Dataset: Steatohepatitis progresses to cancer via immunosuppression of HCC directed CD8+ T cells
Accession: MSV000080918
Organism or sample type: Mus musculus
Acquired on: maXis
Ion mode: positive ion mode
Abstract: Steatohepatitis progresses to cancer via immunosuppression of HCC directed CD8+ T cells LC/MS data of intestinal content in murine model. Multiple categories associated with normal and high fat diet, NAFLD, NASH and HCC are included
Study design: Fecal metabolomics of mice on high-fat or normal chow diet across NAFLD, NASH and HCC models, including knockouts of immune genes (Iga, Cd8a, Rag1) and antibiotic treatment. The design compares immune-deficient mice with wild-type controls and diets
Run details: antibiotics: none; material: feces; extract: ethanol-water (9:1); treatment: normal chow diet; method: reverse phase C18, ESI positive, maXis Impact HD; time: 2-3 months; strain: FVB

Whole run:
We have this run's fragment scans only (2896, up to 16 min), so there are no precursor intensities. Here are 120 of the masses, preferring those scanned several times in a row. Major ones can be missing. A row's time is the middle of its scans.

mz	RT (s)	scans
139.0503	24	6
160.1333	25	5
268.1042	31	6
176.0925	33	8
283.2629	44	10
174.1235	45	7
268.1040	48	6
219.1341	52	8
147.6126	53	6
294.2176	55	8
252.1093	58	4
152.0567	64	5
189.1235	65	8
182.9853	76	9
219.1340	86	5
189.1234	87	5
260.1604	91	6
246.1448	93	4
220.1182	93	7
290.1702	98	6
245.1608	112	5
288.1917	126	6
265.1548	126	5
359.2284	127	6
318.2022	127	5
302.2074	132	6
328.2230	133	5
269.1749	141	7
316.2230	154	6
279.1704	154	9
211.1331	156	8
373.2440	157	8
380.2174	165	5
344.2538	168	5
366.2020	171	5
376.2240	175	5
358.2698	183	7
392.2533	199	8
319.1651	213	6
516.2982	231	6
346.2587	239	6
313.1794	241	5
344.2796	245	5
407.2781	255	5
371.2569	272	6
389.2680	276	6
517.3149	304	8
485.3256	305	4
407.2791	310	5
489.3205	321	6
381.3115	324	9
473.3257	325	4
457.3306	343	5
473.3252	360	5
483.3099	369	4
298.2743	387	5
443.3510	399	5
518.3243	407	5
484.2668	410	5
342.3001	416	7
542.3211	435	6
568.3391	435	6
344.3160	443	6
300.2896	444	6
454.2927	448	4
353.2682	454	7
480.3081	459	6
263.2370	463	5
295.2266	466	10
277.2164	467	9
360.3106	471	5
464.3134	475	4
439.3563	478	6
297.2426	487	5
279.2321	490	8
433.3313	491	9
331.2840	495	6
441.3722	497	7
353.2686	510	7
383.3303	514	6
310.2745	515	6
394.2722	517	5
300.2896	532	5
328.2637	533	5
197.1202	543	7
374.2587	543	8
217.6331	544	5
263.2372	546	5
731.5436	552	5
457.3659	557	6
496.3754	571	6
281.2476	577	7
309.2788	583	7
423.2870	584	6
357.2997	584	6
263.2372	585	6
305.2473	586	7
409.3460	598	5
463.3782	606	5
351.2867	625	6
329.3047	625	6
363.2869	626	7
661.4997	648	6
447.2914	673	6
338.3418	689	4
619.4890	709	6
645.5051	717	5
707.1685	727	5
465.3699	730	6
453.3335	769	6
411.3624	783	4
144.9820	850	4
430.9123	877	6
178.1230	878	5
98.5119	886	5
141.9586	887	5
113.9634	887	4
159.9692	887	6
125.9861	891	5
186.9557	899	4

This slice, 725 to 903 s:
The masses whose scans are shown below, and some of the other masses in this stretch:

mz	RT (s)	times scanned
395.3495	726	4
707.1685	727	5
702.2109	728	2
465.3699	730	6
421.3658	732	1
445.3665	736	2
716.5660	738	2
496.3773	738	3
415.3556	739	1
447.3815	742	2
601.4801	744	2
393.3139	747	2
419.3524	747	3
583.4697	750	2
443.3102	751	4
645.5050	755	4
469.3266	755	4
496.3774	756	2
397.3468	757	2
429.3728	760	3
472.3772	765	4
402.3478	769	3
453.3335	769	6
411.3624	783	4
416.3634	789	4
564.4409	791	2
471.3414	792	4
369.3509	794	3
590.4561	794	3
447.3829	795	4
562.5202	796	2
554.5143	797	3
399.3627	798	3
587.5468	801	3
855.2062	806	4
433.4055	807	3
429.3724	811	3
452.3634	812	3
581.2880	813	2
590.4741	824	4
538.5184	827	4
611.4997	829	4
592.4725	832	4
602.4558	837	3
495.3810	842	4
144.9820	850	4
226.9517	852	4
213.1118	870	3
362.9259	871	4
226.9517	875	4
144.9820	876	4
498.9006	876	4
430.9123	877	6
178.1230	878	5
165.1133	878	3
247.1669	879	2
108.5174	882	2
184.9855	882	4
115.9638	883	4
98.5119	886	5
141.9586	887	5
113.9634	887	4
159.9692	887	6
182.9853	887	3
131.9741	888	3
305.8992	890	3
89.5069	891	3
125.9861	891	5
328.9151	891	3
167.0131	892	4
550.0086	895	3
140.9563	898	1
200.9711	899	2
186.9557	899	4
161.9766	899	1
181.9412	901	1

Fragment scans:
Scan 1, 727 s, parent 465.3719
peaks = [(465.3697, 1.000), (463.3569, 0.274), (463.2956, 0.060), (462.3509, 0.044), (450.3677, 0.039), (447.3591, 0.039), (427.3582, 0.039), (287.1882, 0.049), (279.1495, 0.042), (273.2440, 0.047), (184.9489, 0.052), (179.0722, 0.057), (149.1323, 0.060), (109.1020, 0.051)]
Fragments with one fitting formula: 149.1323 C11H17+, 109.1020 C8H13+.

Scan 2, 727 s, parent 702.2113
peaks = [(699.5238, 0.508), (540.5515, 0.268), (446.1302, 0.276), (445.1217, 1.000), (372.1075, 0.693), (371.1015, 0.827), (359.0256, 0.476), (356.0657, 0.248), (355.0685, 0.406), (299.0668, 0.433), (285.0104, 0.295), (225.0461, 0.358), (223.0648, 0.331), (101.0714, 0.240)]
Reads as siloxane background ion. This scan alone may not settle the call.

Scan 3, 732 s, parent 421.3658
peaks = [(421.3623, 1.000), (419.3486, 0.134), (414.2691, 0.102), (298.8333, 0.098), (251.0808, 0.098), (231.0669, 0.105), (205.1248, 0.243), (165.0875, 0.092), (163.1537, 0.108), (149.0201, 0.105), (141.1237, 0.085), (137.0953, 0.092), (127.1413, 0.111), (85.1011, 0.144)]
Fragments with one fitting formula: 85.1011 C6H13+.

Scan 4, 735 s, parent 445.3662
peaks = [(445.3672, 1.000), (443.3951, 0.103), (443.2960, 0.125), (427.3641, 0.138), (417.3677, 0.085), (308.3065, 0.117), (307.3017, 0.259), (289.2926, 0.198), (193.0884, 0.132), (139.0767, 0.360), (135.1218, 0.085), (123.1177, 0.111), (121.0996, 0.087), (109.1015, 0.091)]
Best ion formula, uncertain: C29H49O3+. This scan alone may not settle the call.

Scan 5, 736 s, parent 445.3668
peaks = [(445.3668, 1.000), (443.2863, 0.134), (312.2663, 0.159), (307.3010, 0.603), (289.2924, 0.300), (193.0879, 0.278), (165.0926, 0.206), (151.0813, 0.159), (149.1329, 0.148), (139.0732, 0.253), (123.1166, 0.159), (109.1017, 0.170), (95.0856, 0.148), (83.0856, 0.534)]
Best ion formula, uncertain: C29H49O3+.

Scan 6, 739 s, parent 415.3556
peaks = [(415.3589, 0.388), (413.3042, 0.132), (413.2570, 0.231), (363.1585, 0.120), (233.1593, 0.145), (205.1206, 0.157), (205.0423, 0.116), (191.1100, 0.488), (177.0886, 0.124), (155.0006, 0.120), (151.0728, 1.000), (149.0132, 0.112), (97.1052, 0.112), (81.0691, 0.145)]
Best ion formula, uncertain: C28H47O2+. This scan alone may not settle the call. Much of the strong signal is not assigned to this ion.

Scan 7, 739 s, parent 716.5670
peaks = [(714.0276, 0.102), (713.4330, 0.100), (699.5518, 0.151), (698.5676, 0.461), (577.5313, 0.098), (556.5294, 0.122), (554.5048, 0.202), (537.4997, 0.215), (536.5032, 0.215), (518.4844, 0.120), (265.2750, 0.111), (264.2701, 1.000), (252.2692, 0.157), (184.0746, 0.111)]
Probably HexCer 34:1;O3, C40H77NO9, as [M+H]+.
Peak formulas, by exact mass:
  252.2692 = C17H34N+
  264.2701 = C18H34N+
  518.4844 = C38H62+•
  536.5032 = C34H66NO3+
  537.4997 = C38H65O+
  554.5048 = C38H66O2+•
  556.5294 = C34H70NO4+

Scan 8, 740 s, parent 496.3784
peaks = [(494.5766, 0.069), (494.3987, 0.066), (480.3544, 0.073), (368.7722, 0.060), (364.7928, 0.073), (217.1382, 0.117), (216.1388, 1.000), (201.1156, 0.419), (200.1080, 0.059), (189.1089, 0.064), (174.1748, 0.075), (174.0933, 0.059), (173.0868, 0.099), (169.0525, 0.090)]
Best ion formula, uncertain: C32H50NO3+.
Peak formulas, by exact mass:
  200.1080 = C13H14NO+
  201.1156 = C13H15NO+•
  216.1388 = C14H18NO+

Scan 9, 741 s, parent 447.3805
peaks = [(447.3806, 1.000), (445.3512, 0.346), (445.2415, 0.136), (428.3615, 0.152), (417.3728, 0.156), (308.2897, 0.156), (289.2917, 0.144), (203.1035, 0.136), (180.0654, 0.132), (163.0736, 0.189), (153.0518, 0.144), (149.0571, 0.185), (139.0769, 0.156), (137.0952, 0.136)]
Not annotated.

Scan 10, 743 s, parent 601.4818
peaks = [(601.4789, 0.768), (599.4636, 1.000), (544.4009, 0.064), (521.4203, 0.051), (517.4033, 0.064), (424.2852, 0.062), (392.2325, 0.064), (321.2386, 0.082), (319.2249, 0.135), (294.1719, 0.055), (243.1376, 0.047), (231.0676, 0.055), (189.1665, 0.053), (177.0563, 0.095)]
Best ion formula, uncertain: C36H66NaO5+. Another ion of the same compound would help confirm this.

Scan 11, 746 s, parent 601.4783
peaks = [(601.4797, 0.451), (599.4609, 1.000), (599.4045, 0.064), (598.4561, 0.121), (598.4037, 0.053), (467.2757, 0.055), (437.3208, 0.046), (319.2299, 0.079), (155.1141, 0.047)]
Best ion formula, uncertain: C36H66NaO5+. Another ion of the same compound would help confirm this.

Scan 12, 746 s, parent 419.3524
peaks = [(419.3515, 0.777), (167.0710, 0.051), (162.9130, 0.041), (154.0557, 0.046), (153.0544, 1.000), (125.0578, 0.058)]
Best ion formula, uncertain: C27H47O3+. This scan alone may not settle the call.
Peak formulas, by exact mass:
  153.0544 = C8H9O3+
  167.0710 = C9H11O3+
  419.3515 = C27H47O3+ precursor

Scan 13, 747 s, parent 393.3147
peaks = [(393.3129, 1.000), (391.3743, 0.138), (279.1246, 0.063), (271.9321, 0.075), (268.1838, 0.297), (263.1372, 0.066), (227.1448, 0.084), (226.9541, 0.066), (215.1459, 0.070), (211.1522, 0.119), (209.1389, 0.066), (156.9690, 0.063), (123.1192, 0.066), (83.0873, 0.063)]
Best ion formula, uncertain: C28H41O+. This scan alone may not settle the call.

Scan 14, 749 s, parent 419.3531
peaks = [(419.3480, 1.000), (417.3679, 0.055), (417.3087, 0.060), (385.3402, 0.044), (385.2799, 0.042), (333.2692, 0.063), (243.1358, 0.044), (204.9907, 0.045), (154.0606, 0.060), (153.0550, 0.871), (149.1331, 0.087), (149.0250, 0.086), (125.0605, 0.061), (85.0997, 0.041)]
Fragments with one fitting formula: 153.0550 C8H9O3+, 149.1331 C11H17+, 125.0605 C7H9O2+.

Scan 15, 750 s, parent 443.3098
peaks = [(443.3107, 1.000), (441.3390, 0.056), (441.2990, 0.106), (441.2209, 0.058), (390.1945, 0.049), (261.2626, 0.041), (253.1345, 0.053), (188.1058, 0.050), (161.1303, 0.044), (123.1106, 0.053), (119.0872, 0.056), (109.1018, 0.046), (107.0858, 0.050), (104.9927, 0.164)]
Fragments with one fitting formula: 109.1018 C8H13+, 107.0858 C8H11+.

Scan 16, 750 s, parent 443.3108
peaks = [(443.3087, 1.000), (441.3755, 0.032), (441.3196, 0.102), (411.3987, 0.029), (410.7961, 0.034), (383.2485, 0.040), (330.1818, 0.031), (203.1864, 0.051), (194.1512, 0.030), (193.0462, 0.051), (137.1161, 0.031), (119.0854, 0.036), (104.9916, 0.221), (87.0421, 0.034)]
Fragments with one fitting formula: 119.0854 C9H11+.

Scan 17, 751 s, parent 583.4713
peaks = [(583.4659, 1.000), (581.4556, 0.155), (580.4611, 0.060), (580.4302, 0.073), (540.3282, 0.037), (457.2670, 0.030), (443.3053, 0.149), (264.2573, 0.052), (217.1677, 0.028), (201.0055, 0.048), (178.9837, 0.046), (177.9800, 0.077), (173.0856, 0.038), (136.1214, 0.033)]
Best ion formula, uncertain: C36H64NaO4+. Another ion of the same compound would help confirm this.

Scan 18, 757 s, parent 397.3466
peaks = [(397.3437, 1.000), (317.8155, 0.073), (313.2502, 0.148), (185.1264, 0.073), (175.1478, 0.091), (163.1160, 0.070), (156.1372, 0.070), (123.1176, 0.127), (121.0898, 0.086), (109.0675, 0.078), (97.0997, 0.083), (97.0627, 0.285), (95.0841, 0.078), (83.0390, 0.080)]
Best ion formula, uncertain: C28H45O+.

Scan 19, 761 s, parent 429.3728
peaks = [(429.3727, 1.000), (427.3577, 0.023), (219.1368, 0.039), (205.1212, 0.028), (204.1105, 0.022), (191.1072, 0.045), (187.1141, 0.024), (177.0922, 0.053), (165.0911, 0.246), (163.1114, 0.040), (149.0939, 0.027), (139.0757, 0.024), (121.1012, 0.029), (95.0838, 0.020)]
Composition C29H49O2+; not identified further. Class: Prenol lipids.
Structure candidates for C29H48O2 [M+H]+, most likely first:
  Cc1c(C)c2c(c(C)c1O)CCC(C)(C=CCC(C)CCCC(C)CCCC(C)C)O2 (26%)
  not listed (74%)
Peak formulas, by exact mass:
  121.1012 = C9H13+
  139.0757 = C8H11O2+
  163.1114 = C11H15O+
  165.0911 = C10H13O2+
  191.1072 = C12H15O2+
  205.1212 = C13H17O2+
  219.1368 = C14H19O2+
  429.3727 = C29H49O2+ precursor

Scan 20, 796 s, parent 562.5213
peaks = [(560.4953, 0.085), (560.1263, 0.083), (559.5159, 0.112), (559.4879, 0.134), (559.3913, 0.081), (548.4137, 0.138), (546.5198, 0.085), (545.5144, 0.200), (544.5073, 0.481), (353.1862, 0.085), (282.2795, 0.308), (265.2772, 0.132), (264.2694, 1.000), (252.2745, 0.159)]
Fragments are those of a ceramide. Mass fits Cer 18:1;O2/18:2, C36H67NO3, as [M+H]+.
Peak formulas, by exact mass:
  264.2694 = C18H34N+
  282.2795 = C18H36NO+
  544.5073 = C36H66NO2+
  545.5144 = C36H67NO2+•

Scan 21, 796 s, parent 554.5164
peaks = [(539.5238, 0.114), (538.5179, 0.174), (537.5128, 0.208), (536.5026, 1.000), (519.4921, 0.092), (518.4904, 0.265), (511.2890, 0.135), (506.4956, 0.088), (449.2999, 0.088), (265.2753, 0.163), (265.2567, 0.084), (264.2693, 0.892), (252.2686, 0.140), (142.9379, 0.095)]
Likely formula C34H67NO4 ([M+H]+, ion C34H68NO4+). Class: Organooxygen compounds.
Peak formulas, by exact mass:
  252.2686 = C17H34N+
  264.2693 = C18H34N+
  506.4956 = C33H64NO2+
  518.4904 = C34H64NO2+
  536.5026 = C34H66NO3+

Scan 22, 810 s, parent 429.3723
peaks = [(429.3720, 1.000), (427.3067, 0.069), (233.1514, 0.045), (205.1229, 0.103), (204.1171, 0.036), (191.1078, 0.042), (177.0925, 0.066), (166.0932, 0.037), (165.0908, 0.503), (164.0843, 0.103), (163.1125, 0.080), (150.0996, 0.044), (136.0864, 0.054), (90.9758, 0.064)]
Composition C29H49O2+; not identified further.
Peak formulas, by exact mass:
  163.1125 = C11H15O+
  165.0908 = C10H13O2+
  205.1229 = C13H17O2+
  429.3720 = C29H49O2+ precursor

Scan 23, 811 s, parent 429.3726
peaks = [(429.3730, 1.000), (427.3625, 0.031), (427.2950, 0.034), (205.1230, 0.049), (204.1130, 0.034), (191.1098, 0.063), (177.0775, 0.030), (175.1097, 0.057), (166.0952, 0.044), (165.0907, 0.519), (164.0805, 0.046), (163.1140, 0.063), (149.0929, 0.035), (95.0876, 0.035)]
Composition C29H49O2+; not identified further.
Peak formulas, by exact mass:
  165.0907 = C10H13O2+
  205.1230 = C13H17O2+
  429.3730 = C29H49O2+ precursor

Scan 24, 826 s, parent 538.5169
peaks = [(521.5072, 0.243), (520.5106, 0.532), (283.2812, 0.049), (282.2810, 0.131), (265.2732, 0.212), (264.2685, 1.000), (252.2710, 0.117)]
ceramide; Cer 18:1;O2/16:0; C34H67NO3; [M+H]+.
Peak formulas, by exact mass:
  264.2685 = C18H34N+
  520.5106 = C34H66NO2+

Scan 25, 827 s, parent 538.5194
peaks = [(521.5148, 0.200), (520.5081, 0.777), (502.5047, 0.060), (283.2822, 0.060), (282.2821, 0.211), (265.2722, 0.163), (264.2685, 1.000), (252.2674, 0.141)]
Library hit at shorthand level: Cer 18:1;O2/16:0 | C34H67NO3 | [M+H]+.
Peak formulas, by exact mass:
  252.2674 = C17H34N+
  264.2685 = C18H34N+
  520.5081 = C34H66NO2+

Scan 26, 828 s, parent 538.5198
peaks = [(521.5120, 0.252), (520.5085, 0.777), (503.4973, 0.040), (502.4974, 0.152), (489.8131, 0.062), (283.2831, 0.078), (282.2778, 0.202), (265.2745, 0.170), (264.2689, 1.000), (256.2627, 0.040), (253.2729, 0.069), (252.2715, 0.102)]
Cer 18:1;O2/16:0, C34H67NO3, [M+H]+; ceramide by its class-specific fragments. Double-bond positions are not determined.
Peak formulas, by exact mass:
  256.2627 = C16H34NO+
  264.2689 = C18H34N+
  282.2778 = C18H36NO+
  502.4974 = C34H64NO+
  520.5085 = C34H66NO2+

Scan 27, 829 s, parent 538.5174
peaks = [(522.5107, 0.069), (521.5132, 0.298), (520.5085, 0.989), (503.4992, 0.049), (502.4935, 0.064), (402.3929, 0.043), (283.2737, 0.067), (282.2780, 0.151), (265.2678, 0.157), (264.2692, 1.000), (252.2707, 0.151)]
Lipid: Cer 18:1;O2/16:0 (C34H67NO3, [M+H]+).
Peak formulas, by exact mass:
  264.2692 = C18H34N+
  282.2780 = C18H36NO+
  402.3929 = C24H52NO3+
  520.5085 = C34H66NO2+

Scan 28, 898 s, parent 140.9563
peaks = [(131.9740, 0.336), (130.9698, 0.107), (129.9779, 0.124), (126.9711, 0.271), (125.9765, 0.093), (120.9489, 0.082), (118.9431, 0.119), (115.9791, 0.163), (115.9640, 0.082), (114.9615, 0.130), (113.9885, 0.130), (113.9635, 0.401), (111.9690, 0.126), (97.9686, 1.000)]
Reads as inorganic or metal-containing ion.

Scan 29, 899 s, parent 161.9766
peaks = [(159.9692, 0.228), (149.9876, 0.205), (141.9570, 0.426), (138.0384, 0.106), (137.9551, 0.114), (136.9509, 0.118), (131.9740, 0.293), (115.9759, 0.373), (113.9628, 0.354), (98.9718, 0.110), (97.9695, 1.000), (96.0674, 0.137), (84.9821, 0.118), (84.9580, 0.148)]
Reads as inorganic or metal-containing ion.

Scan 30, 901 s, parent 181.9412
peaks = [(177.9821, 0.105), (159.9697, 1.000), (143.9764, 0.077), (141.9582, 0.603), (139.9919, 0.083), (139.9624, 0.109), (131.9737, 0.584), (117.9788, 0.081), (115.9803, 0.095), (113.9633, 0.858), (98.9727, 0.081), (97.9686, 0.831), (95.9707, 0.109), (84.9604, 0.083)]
Reads as inorganic or metal-containing ion.

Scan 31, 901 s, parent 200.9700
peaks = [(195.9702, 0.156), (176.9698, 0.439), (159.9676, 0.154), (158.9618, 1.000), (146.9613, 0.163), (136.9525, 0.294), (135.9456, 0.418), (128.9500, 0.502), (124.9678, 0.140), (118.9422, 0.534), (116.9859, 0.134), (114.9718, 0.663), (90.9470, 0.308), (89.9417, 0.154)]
Reads as inorganic or metal-containing ion.

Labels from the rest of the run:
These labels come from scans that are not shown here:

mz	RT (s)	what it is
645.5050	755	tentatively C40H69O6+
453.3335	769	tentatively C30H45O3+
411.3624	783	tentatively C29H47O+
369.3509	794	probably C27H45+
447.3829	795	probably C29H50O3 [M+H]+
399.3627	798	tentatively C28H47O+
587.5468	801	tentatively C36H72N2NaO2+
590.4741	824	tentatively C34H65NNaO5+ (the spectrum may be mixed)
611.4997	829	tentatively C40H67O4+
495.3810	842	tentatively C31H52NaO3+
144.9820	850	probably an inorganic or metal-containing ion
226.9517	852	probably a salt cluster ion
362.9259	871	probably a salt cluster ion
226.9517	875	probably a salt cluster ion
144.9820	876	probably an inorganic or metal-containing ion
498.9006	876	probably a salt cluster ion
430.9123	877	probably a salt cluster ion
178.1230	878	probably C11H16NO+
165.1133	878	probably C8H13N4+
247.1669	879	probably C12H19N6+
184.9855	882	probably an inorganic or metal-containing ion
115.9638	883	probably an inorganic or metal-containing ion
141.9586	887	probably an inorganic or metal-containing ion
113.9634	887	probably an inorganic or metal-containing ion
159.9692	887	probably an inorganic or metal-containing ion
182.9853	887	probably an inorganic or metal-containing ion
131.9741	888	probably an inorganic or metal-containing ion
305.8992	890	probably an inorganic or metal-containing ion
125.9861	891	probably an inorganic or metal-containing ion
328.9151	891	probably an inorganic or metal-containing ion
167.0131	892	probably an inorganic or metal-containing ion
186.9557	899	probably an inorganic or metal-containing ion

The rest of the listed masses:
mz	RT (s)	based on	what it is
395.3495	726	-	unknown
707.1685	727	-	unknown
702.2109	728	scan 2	probably a siloxane background ion
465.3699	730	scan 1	unknown
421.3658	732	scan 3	unknown
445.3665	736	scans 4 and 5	tentatively C29H49O3+
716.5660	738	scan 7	likely HexCer 34:1;O3, C40H77NO9 [M+H]+
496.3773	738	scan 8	tentatively C32H50NO3+
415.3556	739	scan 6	tentatively C28H47O2+ (the spectrum may be mixed)
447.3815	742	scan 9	unknown
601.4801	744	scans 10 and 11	tentatively C36H66NaO5+
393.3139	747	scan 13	tentatively C28H41O+
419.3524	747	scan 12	tentatively C27H47O3+
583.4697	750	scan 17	tentatively C36H64NaO4+
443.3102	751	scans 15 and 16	unknown
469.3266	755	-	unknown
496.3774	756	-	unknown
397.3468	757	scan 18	tentatively C28H45O+
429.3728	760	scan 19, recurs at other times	C29H49O2+ (perhaps background, or a peak's tail)
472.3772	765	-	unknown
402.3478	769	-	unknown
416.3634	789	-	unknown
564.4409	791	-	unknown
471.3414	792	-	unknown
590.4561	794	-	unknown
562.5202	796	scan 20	Cer 18:1;O2/18:2, C36H67NO3 [M+H]+
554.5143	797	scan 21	probably C34H67NO4 [M+H]+
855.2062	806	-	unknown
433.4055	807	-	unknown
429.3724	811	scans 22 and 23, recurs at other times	C29H49O2+ (perhaps background, or a peak's tail)
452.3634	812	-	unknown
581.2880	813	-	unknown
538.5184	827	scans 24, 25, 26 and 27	Cer 18:1;O2/16:0, C34H67NO3 [M+H]+
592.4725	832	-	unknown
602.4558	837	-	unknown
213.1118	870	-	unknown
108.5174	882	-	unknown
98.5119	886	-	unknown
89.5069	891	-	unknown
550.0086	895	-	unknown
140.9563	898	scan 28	probably an inorganic or metal-containing ion
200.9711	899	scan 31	probably an inorganic or metal-containing ion
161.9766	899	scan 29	probably an inorganic or metal-containing ion
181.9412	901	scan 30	probably an inorganic or metal-containing ion